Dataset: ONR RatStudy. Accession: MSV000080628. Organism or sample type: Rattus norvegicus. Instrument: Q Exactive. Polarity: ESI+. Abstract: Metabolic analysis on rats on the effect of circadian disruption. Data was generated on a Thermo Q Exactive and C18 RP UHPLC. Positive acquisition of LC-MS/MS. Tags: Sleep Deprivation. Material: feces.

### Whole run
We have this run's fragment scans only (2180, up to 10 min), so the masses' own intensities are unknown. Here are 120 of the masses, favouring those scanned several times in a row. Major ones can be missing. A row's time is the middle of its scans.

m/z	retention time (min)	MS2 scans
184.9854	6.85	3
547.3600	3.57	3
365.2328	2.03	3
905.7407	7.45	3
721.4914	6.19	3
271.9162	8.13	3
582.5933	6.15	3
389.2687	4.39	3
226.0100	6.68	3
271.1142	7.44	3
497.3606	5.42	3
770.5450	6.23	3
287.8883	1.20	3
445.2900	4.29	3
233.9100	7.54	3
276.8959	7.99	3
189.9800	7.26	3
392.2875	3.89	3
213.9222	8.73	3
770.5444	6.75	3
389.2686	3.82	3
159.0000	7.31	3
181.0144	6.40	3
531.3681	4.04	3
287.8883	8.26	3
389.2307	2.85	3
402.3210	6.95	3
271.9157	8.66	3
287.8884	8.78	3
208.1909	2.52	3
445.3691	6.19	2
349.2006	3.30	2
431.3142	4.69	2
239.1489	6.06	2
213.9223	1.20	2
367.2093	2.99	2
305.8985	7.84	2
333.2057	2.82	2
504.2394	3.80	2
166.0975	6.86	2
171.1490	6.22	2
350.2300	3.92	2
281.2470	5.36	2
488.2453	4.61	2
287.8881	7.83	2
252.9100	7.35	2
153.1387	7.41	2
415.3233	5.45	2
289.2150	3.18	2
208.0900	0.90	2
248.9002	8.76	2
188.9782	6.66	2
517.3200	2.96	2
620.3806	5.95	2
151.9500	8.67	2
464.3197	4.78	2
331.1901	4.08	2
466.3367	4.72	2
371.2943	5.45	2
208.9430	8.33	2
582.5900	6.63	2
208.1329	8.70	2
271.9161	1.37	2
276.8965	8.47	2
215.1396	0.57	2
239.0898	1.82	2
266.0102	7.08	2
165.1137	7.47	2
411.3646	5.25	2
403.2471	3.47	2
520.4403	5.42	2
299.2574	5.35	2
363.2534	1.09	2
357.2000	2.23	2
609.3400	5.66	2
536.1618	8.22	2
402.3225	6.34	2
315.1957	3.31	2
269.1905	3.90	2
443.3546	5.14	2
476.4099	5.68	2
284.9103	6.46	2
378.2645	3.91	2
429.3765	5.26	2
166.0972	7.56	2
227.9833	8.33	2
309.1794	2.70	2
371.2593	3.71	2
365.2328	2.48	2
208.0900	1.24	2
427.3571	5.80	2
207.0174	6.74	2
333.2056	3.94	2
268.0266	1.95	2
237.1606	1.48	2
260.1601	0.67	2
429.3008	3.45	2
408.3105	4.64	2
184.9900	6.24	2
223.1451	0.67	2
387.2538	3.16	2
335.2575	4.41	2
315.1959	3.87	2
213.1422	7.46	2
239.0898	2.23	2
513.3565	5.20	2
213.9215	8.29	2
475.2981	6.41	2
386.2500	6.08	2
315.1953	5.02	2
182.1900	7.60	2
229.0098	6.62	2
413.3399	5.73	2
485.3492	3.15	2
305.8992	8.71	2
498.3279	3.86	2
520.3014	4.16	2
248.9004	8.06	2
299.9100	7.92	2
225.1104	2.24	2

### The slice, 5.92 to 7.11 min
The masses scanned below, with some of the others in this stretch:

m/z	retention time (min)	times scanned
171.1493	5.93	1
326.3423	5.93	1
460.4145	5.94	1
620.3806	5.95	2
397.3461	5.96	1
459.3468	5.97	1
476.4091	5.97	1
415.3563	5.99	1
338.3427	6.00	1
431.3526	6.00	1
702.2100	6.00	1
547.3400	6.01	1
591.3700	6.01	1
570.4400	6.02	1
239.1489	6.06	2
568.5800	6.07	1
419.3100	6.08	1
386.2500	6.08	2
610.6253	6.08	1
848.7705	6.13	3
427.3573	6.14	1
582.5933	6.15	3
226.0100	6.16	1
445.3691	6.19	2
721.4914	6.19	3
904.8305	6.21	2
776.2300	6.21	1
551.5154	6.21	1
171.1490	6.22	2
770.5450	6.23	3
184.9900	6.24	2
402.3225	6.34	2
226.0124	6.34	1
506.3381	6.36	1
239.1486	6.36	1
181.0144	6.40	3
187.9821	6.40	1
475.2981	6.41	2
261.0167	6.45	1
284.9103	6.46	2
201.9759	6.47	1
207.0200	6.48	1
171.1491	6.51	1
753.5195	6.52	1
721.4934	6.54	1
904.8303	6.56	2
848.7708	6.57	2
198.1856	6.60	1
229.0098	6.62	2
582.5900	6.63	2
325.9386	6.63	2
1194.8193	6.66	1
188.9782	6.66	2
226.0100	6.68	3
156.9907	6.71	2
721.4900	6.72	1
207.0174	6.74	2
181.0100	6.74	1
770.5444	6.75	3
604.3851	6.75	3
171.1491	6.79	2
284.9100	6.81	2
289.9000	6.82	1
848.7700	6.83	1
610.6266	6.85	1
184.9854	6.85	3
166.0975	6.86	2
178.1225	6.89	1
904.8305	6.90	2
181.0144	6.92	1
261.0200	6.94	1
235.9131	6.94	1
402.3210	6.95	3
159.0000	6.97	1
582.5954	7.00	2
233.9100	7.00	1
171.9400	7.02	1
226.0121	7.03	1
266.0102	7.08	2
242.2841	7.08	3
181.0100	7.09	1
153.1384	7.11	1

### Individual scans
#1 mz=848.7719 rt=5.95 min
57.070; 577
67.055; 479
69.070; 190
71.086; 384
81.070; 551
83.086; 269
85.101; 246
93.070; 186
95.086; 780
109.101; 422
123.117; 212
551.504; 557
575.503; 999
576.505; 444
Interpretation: Lipid: TG 50:2 (C53H98O6, [M+NH4]+).
Peaks:
  575.503: C37H67O4+
  551.504: C35H67O4+
  123.117: C9H15+
  109.101: C8H13+
  95.086: C7H11+
  93.070: C7H9+
  85.101: C6H13+
  83.086: C6H11+
  81.070: C6H9+
  71.086: C5H11+
  69.070: C5H9+
  67.055: C5H7+
  57.070: C4H9+

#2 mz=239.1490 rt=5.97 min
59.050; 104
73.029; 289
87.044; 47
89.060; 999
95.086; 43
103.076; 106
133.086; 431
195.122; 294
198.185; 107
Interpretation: Likely pentaethylene glycol, OCCOCCOCCOCCOCCO (C10H22O6, [M+H]+). (p = 0.86). Class: Organooxygen compounds.
Ranked candidates for C10H22O6 [M+H]+:
  pentaethylene glycol, OCCOCCOCCOCCOCCO (0.86)
  something else (0.14)
Peaks:
  195.122: C8H19O5+ loss of C2H4O
  133.086: C6H13O3+ (*CCOCCOCCO)
  103.076: C5H11O2+ loss of C5H12O4
  95.086: C7H11+
  89.060: C4H9O2+ (*CCOCCO)
  87.044: C4H7O2+
  73.029: C3H5O2+
  59.050: C3H7O+ loss of C7H16O5

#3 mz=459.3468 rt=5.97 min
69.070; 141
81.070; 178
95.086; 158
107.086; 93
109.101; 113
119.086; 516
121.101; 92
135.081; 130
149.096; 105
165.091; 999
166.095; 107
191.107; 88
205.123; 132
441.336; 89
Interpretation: The ion is C29H47O4+. (p = 1.00). Class: Prenol lipids.
Peaks:
  441.336: C29H45O3+ loss of H2O
  205.123: C13H17O2+
  191.107: C12H15O2+
  165.091: C10H13O2+
  149.096: C10H13O+
  135.081: C9H11O+
  121.101: C9H13+
  119.086: C9H11+
  109.101: C8H13+
  107.086: C8H11+
  95.086: C7H11+
  81.070: C6H9+
  69.070: C5H9+

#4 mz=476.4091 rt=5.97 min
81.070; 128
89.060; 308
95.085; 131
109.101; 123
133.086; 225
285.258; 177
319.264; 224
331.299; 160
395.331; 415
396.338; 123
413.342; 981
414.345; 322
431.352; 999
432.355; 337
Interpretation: Best ion formula, uncertain: C30H54NO3+. (p = 0.88).
Peaks:
  431.352: C28H47O3+ loss of C2H7N
  413.342: C28H45O2+
  395.331: C28H43O+
  331.299: C23H39O+ loss of C7H15NO2
  319.264: C21H35O2+ loss of C9H19NO
  285.258: C21H33+ loss of C9H21NO3
  109.101: C8H13+
  95.085: C7H11+
  81.070: C6H9+

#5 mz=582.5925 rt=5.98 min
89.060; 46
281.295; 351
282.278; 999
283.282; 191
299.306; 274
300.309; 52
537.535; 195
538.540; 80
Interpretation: Best ion formula, uncertain: C36H76N3O2+. (p = 0.58).
Ranked candidates for C36H72N2O2 [M+NH4]+:
  N-[2-(hexadecanoylamino)ethyl]octadecanamide, CCCCCCCCCCCCCCCCCC(=O)NCCNC(=O)CCCCCCCCCCCCCCC (0.16)
  something else (0.84)
Peaks:
  537.535: C34H69N2O2+ loss of C2H7N
  299.306: C18H39N2O+
  282.278: C18H36NO+
  281.295: C18H37N2+

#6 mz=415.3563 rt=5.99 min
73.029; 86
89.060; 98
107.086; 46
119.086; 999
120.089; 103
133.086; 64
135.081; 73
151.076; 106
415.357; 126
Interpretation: Best ion formula, uncertain: C28H47O2+. (p = 0.66).
Peaks:
  415.357: precursor
  151.076: C9H11O2+
  135.081: C9H11O+
  119.086: C9H11+
  107.086: C8H11+
  73.029: C3H5O2+

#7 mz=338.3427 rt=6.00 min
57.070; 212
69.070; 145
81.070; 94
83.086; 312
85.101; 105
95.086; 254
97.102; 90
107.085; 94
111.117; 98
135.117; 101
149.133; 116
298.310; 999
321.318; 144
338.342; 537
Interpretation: The ion is C22H44NO+. (p = 0.99).
Peaks:
  338.342: precursor
  298.310: C19H40NO+ loss of C3H4
  149.133: C11H17+
  135.117: C10H15+
  111.117: C8H15+
  107.085: C8H11+
  97.102: C7H13+
  95.086: C7H11+
  85.101: C6H13+
  83.086: C6H11+
  81.070: C6H9+
  69.070: C5H9+
  57.070: C4H9+

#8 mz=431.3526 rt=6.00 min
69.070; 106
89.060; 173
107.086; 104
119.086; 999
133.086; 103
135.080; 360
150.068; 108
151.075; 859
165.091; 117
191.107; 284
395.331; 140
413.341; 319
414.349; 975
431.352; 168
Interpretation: The ion is C28H47O3+. (p = 0.99).
Peaks:
  431.352: precursor
  414.349: C28H46O2+•
  413.341: C28H45O2+ loss of H2O
  395.331: C28H43O+ loss of 2 H2O
  191.107: C12H15O2+
  165.091: C10H13O2+
  151.075: C9H11O2+
  150.068: C9H10O2+•
  135.080: C9H11O+
  119.086: C9H11+
  107.086: C8H11+
  69.070: C5H9+

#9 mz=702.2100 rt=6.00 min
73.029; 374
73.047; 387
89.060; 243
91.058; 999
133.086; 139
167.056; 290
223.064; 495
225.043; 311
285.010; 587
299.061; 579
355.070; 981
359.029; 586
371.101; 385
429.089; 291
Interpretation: Likely siloxane background ion. (p = 0.95)

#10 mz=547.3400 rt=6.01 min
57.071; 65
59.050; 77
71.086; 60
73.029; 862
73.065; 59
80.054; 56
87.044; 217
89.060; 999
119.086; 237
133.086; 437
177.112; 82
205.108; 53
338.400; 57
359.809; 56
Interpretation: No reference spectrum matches. No confident formula. Fragments with one fitting formula: 119.086 C9H11+, 89.060 C4H9O2+, 87.044 C4H7O2+, 73.029 C3H5O2+, 71.086 C5H11+, 59.050 C3H7O+, 57.071 C4H9+.

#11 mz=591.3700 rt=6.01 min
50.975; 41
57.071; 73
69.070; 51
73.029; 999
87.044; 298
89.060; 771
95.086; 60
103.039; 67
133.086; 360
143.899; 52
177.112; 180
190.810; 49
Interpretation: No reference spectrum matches. No confident formula. Fragments with one fitting formula: 103.039 C4H7O3+, 95.086 C7H11+, 89.060 C4H9O2+, 87.044 C4H7O2+, 73.029 C3H5O2+, 69.070 C5H9+, 57.071 C4H9+.

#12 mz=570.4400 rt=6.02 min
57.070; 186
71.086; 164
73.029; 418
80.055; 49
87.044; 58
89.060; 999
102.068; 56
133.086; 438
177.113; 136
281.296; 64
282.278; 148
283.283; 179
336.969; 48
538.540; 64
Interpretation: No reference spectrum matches. Formula candidates: C32H60NO7+, score 0.10. Fragments with one fitting formula: 89.060 C4H9O2+, 87.044 C4H7O2+, 73.029 C3H5O2+, 71.086 C5H11+, 57.070 C4H9+.

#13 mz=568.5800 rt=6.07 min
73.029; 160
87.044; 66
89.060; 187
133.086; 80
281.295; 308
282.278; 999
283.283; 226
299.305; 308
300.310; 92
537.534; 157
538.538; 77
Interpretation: [M+NH4]+ of C35H70N2O2; a weak lead is N-[2-(hexadecanoylamino)ethyl]heptadecanamide, CCCCCCCCCCCCCCCCC(=O)NCCNC(=O)CCCCCCCCCCCCCCC or something close to it. (p = 0.59).
Peaks:
  537.534: C34H69N2O2+ loss of CH5N
  299.305: C18H39N2O+
  282.278: C18H36NO+
  281.295: C18H37N2+
  87.044: C4H7O2+
  73.029: C3H5O2+

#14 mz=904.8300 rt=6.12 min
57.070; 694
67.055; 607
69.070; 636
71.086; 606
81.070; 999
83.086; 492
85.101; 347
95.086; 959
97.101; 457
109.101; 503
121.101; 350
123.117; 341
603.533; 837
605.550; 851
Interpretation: Lipid: TG 54:2 (C57H106O6, [M+NH4]+). Sum composition; the individual chains are not resolved.
Peaks:
  605.550: C39H73O4+
  603.533: C39H71O4+
  123.117: C9H15+
  121.101: C9H13+
  109.101: C8H13+
  97.101: C7H13+
  95.086: C7H11+
  85.101: C6H13+
  83.086: C6H11+
  81.070: C6H9+
  71.086: C5H11+
  69.070: C5H9+
  67.055: C5H7+
  57.070: C4H9+

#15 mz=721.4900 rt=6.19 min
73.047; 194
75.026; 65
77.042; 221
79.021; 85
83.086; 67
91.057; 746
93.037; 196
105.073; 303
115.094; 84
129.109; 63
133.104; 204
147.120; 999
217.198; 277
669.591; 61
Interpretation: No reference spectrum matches. No confident formula. Fragments with one fitting formula: 83.086 C6H11+.

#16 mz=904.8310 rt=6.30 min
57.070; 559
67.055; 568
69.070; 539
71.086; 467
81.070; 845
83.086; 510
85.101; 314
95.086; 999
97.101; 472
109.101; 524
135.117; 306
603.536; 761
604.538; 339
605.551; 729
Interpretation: triacylglycerol; TG 54:2; C57H106O6; [M+NH4]+. Sum composition; the individual chains are not resolved.
Peaks:
  605.551: C39H73O4+
  603.536: C39H71O4+
  135.117: C10H15+
  109.101: C8H13+
  97.101: C7H13+
  95.086: C7H11+
  85.101: C6H13+
  83.086: C6H11+
  81.070: C6H9+
  71.086: C5H11+
  69.070: C5H9+
  67.055: C5H7+
  57.070: C4H9+

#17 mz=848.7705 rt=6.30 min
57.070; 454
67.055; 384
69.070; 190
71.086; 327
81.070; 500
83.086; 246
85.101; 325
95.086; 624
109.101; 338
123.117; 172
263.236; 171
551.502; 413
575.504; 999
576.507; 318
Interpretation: [M+NH4]+ of TG 50:2, C53H98O6 (rule-based lipid annotation). Only the total of carbons and double bonds is known.
Peaks:
  575.504: C37H67O4+
  551.502: C35H67O4+
  263.236: C18H31O+
  123.117: C9H15+
  109.101: C8H13+
  95.086: C7H11+
  85.101: C6H13+
  83.086: C6H11+
  81.070: C6H9+
  71.086: C5H11+
  69.070: C5H9+
  67.055: C5H7+
  57.070: C4H9+

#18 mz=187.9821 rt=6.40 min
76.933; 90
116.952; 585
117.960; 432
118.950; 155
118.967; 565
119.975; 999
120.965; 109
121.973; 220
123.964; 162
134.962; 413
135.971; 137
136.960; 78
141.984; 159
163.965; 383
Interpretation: Likely inorganic or metal-containing ion. (p = 0.80)

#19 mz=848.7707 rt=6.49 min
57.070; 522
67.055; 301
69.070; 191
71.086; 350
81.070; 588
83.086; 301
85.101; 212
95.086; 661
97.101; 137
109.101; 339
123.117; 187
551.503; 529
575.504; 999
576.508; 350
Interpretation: [M+NH4]+ of TG 50:2, C53H98O6 (rule-based lipid annotation). Sum composition; the individual chains are not resolved.
Peaks:
  575.504: C37H67O4+
  551.503: C35H67O4+
  123.117: C9H15+
  109.101: C8H13+
  97.101: C7H13+
  95.086: C7H11+
  85.101: C6H13+
  83.086: C6H11+
  81.070: C6H9+
  71.086: C5H11+
  69.070: C5H9+
  67.055: C5H7+
  57.070: C4H9+

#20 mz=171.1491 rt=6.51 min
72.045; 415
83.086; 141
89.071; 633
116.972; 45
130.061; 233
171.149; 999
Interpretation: Likely formula C9H18N2O ([M+H]+, ion C9H19N2O+). (p = 0.90).
Ranked candidates for C9H18N2O [M+H]+:
  3-Cyclohexyl-1,1-dimethylurea, CN(C)C(=O)NC1CCCCC1 (0.10)
  something else (0.90)
Peaks:
  171.149: precursor
  89.071: C3H9N2O+ loss of C6H10
  83.086: C6H11+ loss of C3H8N2O
  72.045: C3H6NO+ loss of C6H13N

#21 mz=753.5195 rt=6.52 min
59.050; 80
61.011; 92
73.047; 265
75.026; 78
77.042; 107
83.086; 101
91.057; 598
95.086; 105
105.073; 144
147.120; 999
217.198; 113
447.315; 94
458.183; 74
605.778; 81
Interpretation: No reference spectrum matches. No confident formula. Fragments with one fitting formula: 95.086 C7H11+, 83.086 C6H11+, 59.050 C3H7O+.

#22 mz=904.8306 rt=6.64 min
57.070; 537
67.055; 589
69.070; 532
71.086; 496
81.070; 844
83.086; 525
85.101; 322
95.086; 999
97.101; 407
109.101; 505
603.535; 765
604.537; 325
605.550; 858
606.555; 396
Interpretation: triacylglycerol; TG 54:2; C57H106O6; [M+NH4]+. Sum composition; the individual chains are not resolved.
Peaks:
  605.550: C39H73O4+
  603.535: C39H71O4+
  109.101: C8H13+
  97.101: C7H13+
  95.086: C7H11+
  85.101: C6H13+
  83.086: C6H11+
  81.070: C6H9+
  71.086: C5H11+
  69.070: C5H9+
  67.055: C5H7+
  57.070: C4H9+

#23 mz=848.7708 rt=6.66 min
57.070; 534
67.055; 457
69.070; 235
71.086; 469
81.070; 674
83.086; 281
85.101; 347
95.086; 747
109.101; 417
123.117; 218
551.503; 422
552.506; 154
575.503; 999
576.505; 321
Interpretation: Level 3: TG 50:2 | C53H98O6 | [M+NH4]+. Only the total of carbons and double bonds is known.
Peaks:
  575.503: C37H67O4+
  551.503: C35H67O4+
  123.117: C9H15+
  109.101: C8H13+
  95.086: C7H11+
  85.101: C6H13+
  83.086: C6H11+
  81.070: C6H9+
  71.086: C5H11+
  69.070: C5H9+
  67.055: C5H7+
  57.070: C4H9+

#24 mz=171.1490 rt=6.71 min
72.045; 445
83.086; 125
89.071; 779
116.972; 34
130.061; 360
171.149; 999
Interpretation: Likely formula C9H18N2O ([M+H]+, ion C9H19N2O+). (p = 0.91).
Ranked candidates for C9H18N2O [M+H]+:
  3-Cyclohexyl-1,1-dimethylurea, CN(C)C(=O)NC1CCCCC1 (0.10)
  something else (0.90)
Peaks:
  171.149: precursor
  89.071: C3H9N2O+ loss of C6H10
  83.086: C6H11+ loss of C3H8N2O
  72.045: C3H6NO+ loss of C6H13N

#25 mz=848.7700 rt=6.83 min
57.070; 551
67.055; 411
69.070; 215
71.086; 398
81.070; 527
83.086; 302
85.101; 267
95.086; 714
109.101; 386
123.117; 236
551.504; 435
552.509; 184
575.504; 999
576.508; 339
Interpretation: triacylglycerol; TG 50:2; C53H98O6; [M+NH4]+.
Peaks:
  575.504: C37H67O4+
  551.504: C35H67O4+
  123.117: C9H15+
  109.101: C8H13+
  95.086: C7H11+
  85.101: C6H13+
  83.086: C6H11+
  81.070: C6H9+
  71.086: C5H11+
  69.070: C5H9+
  67.055: C5H7+
  57.070: C4H9+

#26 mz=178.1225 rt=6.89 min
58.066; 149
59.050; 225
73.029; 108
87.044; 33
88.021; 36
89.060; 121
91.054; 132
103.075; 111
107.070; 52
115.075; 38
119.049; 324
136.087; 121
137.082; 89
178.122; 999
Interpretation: The ion is C11H16NO+. (p = 0.99).
Ranked candidates for C11H16NO [M]+:
  (2-formylphenyl)methyl-trimethylazanium, C[N+](C)(C)Cc1ccccc1C=O (0.18)
  (3-formylphenyl)methyl-trimethylazanium, C[N+](C)(C)Cc1cccc(C=O)c1 (0.10)
  trimethyl(phenacyl)azanium, C[N+](C)(C)CC(=O)c1ccccc1 (0.08)
  (4-formylphenyl)methyl-trimethylazanium, C[N+](C)(C)Cc1ccc(C=O)cc1 (0.05)
  something else (0.59)
Peaks:
  178.122: precursor
  119.049: C8H7O+ loss of C3H9N
  91.054: C7H7+ loss of C4H9NO
  59.050: C3H7O+ loss of C8H9N
  58.066: C3H8N+ loss of C8H8O

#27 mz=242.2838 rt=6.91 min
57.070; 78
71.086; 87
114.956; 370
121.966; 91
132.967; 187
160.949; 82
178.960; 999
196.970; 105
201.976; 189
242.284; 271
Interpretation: The ion is C16H36N+. A better scan would help confirm this. Some main peaks are unassigned, so the spectrum may be mixed.

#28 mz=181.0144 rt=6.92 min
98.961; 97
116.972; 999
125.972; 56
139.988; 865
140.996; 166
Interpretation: Likely inorganic or metal-containing ion. (p = 0.80)

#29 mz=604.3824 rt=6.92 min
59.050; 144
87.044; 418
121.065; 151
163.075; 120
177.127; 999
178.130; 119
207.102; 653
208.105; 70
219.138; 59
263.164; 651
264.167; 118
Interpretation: Likely Cc1cc(CCC(=O)OCCOCCOCCOC(=O)CCc2cc(C)c(O)c(C(C)(C)C)c2)cc(C(C)(C)C)c1O (C34H50O8, [M+NH4]+). (p = 0.85). Class: Benzene and substituted derivatives.
Ranked candidates for C34H50O8 [M+NH4]+:
  Cc1cc(CCC(=O)OCCOCCOCCOC(=O)CCc2cc(C)c(O)c(C(C)(C)C)c2)cc(C(C)(C)C)c1O (0.85)
  something else (0.15)
Peaks:
  263.164: C16H23O3+ (*CCOC(=O)CCc1cc(C)c(O)c(C(C)(C)C)c1)
  219.138: C14H19O2+ (*C(=O)CCc1cc(C)c(O)c(C(C)(C)C)c1)
  207.102: C12H15O3+
  177.127: C12H17O+ (*Cc1cc(C)c(O)c(C(C)(C)C)c1)
  163.075: C10H11O2+
  121.065: C8H9O+
  87.044: C4H7O2+
  59.050: C3H7O+

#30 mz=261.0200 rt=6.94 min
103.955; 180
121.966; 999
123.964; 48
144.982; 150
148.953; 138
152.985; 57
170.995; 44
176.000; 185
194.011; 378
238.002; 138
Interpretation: Likely iron adduct ion: FeC12H13O3+. (p = 0.72)

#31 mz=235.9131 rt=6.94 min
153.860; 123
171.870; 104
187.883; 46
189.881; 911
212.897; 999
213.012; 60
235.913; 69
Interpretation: Likely inorganic or metal-containing ion. (p = 0.80)

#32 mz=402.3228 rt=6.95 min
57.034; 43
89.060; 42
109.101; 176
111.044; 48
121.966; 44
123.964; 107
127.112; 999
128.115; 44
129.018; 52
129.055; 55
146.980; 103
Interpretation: Likely formula C22H40O5 ([M+NH4]+, ion C22H44NO5+). (p = 0.83).
Peaks:
  129.055: C6H9O3+
  129.018: C5H5O4+
  127.112: C8H15O+
  111.044: C6H7O2+
  109.101: C8H13+
  57.034: C3H5O+

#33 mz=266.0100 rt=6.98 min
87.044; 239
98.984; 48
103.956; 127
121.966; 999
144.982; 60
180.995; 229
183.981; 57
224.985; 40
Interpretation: Likely inorganic or metal-containing ion. (p = 0.80)

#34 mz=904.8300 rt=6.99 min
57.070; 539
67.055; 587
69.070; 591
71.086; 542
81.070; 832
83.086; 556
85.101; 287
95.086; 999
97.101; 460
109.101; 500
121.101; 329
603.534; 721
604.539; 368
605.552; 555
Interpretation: Level 3: TG 54:2 | C57H106O6 | [M+NH4]+. Only the total of carbons and double bonds is known.
Peaks:
  605.552: C39H73O4+
  604.539: C39H72O4+•
  603.534: C39H71O4+
  121.101: C9H13+
  109.101: C8H13+
  97.101: C7H13+
  95.086: C7H11+
  85.101: C6H13+
  83.086: C6H11+
  81.070: C6H9+
  71.086: C5H11+
  69.070: C5H9+
  67.055: C5H7+
  57.070: C4H9+

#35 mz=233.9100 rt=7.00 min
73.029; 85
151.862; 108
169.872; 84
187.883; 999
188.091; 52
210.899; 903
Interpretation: Likely inorganic or metal-containing ion. (p = 0.80)

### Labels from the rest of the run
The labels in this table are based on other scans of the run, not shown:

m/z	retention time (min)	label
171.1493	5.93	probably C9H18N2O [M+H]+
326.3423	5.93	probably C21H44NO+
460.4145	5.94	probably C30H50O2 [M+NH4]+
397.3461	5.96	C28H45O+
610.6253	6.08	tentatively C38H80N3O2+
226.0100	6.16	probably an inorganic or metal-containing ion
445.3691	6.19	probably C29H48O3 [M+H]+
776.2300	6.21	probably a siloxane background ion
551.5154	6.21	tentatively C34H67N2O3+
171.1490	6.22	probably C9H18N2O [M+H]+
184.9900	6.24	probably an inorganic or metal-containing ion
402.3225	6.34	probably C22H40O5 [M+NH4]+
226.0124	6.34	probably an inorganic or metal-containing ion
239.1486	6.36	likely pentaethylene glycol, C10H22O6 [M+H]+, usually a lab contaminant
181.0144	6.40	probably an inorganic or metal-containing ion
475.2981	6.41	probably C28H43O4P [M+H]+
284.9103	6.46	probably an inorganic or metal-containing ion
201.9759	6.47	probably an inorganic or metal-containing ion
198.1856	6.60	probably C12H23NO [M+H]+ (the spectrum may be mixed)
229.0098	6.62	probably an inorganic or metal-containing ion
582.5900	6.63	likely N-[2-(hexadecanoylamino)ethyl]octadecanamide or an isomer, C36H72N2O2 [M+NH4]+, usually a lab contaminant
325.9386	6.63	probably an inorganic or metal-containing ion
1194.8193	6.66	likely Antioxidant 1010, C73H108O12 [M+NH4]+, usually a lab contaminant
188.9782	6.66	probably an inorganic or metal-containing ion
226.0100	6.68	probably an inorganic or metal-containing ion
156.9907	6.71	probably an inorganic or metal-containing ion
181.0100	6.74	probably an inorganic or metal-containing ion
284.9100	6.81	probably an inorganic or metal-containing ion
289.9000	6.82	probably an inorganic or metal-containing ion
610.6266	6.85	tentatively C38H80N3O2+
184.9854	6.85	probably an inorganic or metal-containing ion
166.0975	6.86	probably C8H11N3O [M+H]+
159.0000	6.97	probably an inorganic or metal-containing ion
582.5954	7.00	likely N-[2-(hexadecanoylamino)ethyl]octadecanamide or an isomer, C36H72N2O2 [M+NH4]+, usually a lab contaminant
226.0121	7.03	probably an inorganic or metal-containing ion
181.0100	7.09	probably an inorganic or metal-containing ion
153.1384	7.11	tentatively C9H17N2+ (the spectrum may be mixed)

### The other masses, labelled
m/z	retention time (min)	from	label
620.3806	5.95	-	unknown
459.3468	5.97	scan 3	C29H47O4+
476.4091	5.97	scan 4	tentatively C30H54NO3+
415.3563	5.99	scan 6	tentatively C28H47O2+
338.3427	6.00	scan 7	C22H44NO+
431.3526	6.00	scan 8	C28H47O3+
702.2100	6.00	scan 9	probably a siloxane background ion
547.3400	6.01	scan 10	unknown
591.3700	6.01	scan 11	unknown
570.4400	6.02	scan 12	unknown
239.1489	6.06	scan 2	likely pentaethylene glycol, C10H22O6 [M+H]+, usually a lab contaminant
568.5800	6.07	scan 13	tentatively N-[2-(hexadecanoylamino)ethyl]heptadecanamide or an isomer, C35H70N2O2 [M+NH4]+, usually a lab contaminant
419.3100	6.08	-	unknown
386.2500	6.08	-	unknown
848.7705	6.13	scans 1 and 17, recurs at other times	TG 50:2, C53H98O6 [M+NH4]+ (perhaps background, or a peak's tail)
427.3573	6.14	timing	probably [M+H-H2O]+ of the molecule that gives 445.3691 (C29H48O3)
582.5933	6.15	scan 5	tentatively C36H76N3O2+
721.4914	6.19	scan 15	unknown
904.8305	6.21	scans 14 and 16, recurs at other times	TG 54:2, C57H106O6 [M+NH4]+ (perhaps background, or a peak's tail)
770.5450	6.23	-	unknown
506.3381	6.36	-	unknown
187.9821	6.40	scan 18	probably an inorganic or metal-containing ion
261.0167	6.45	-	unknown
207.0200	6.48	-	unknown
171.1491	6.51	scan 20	probably C9H18N2O [M+H]+
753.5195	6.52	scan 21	unknown
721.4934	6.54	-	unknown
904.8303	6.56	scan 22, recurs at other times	TG 54:2, C57H106O6 [M+NH4]+ (perhaps background, or a peak's tail)
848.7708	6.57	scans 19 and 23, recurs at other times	TG 50:2, C53H98O6 [M+NH4]+ (perhaps background, or a peak's tail)
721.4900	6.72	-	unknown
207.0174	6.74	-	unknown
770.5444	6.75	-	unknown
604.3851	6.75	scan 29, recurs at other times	likely Cc1cc(CCC(=O)OCCOCCOCCOC(=O)CCc2cc(C)c(O)c(C(C)(C)C)c2)cc(C(C)(C)C)c1O, C34H50O8 [M+NH4]+, usually a lab contaminant (perhaps background, or a peak's tail)
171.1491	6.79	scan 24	probably C9H18N2O [M+H]+
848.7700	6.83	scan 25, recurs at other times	TG 50:2, C53H98O6 [M+NH4]+ (perhaps background, or a peak's tail)
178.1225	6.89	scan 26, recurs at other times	C11H16NO+ (perhaps background, or a peak's tail)
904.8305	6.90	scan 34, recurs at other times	TG 54:2, C57H106O6 [M+NH4]+ (perhaps background, or a peak's tail)
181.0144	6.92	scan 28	probably an inorganic or metal-containing ion
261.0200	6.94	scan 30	probably an iron adduct ion
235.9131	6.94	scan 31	probably an inorganic or metal-containing ion
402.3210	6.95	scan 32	probably C22H40O5 [M+NH4]+
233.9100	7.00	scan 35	probably an inorganic or metal-containing ion
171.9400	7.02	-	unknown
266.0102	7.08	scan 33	probably an inorganic or metal-containing ion
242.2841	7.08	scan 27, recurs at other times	probably C16H36N+ (the spectrum may be mixed) (perhaps background, or a peak's tail)

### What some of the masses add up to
- At 6.19 min, 2 masses probably come from one molecule, C29H48O3: 445.3691 [M+H]+ and 427.3573 [M+H-H2O]+.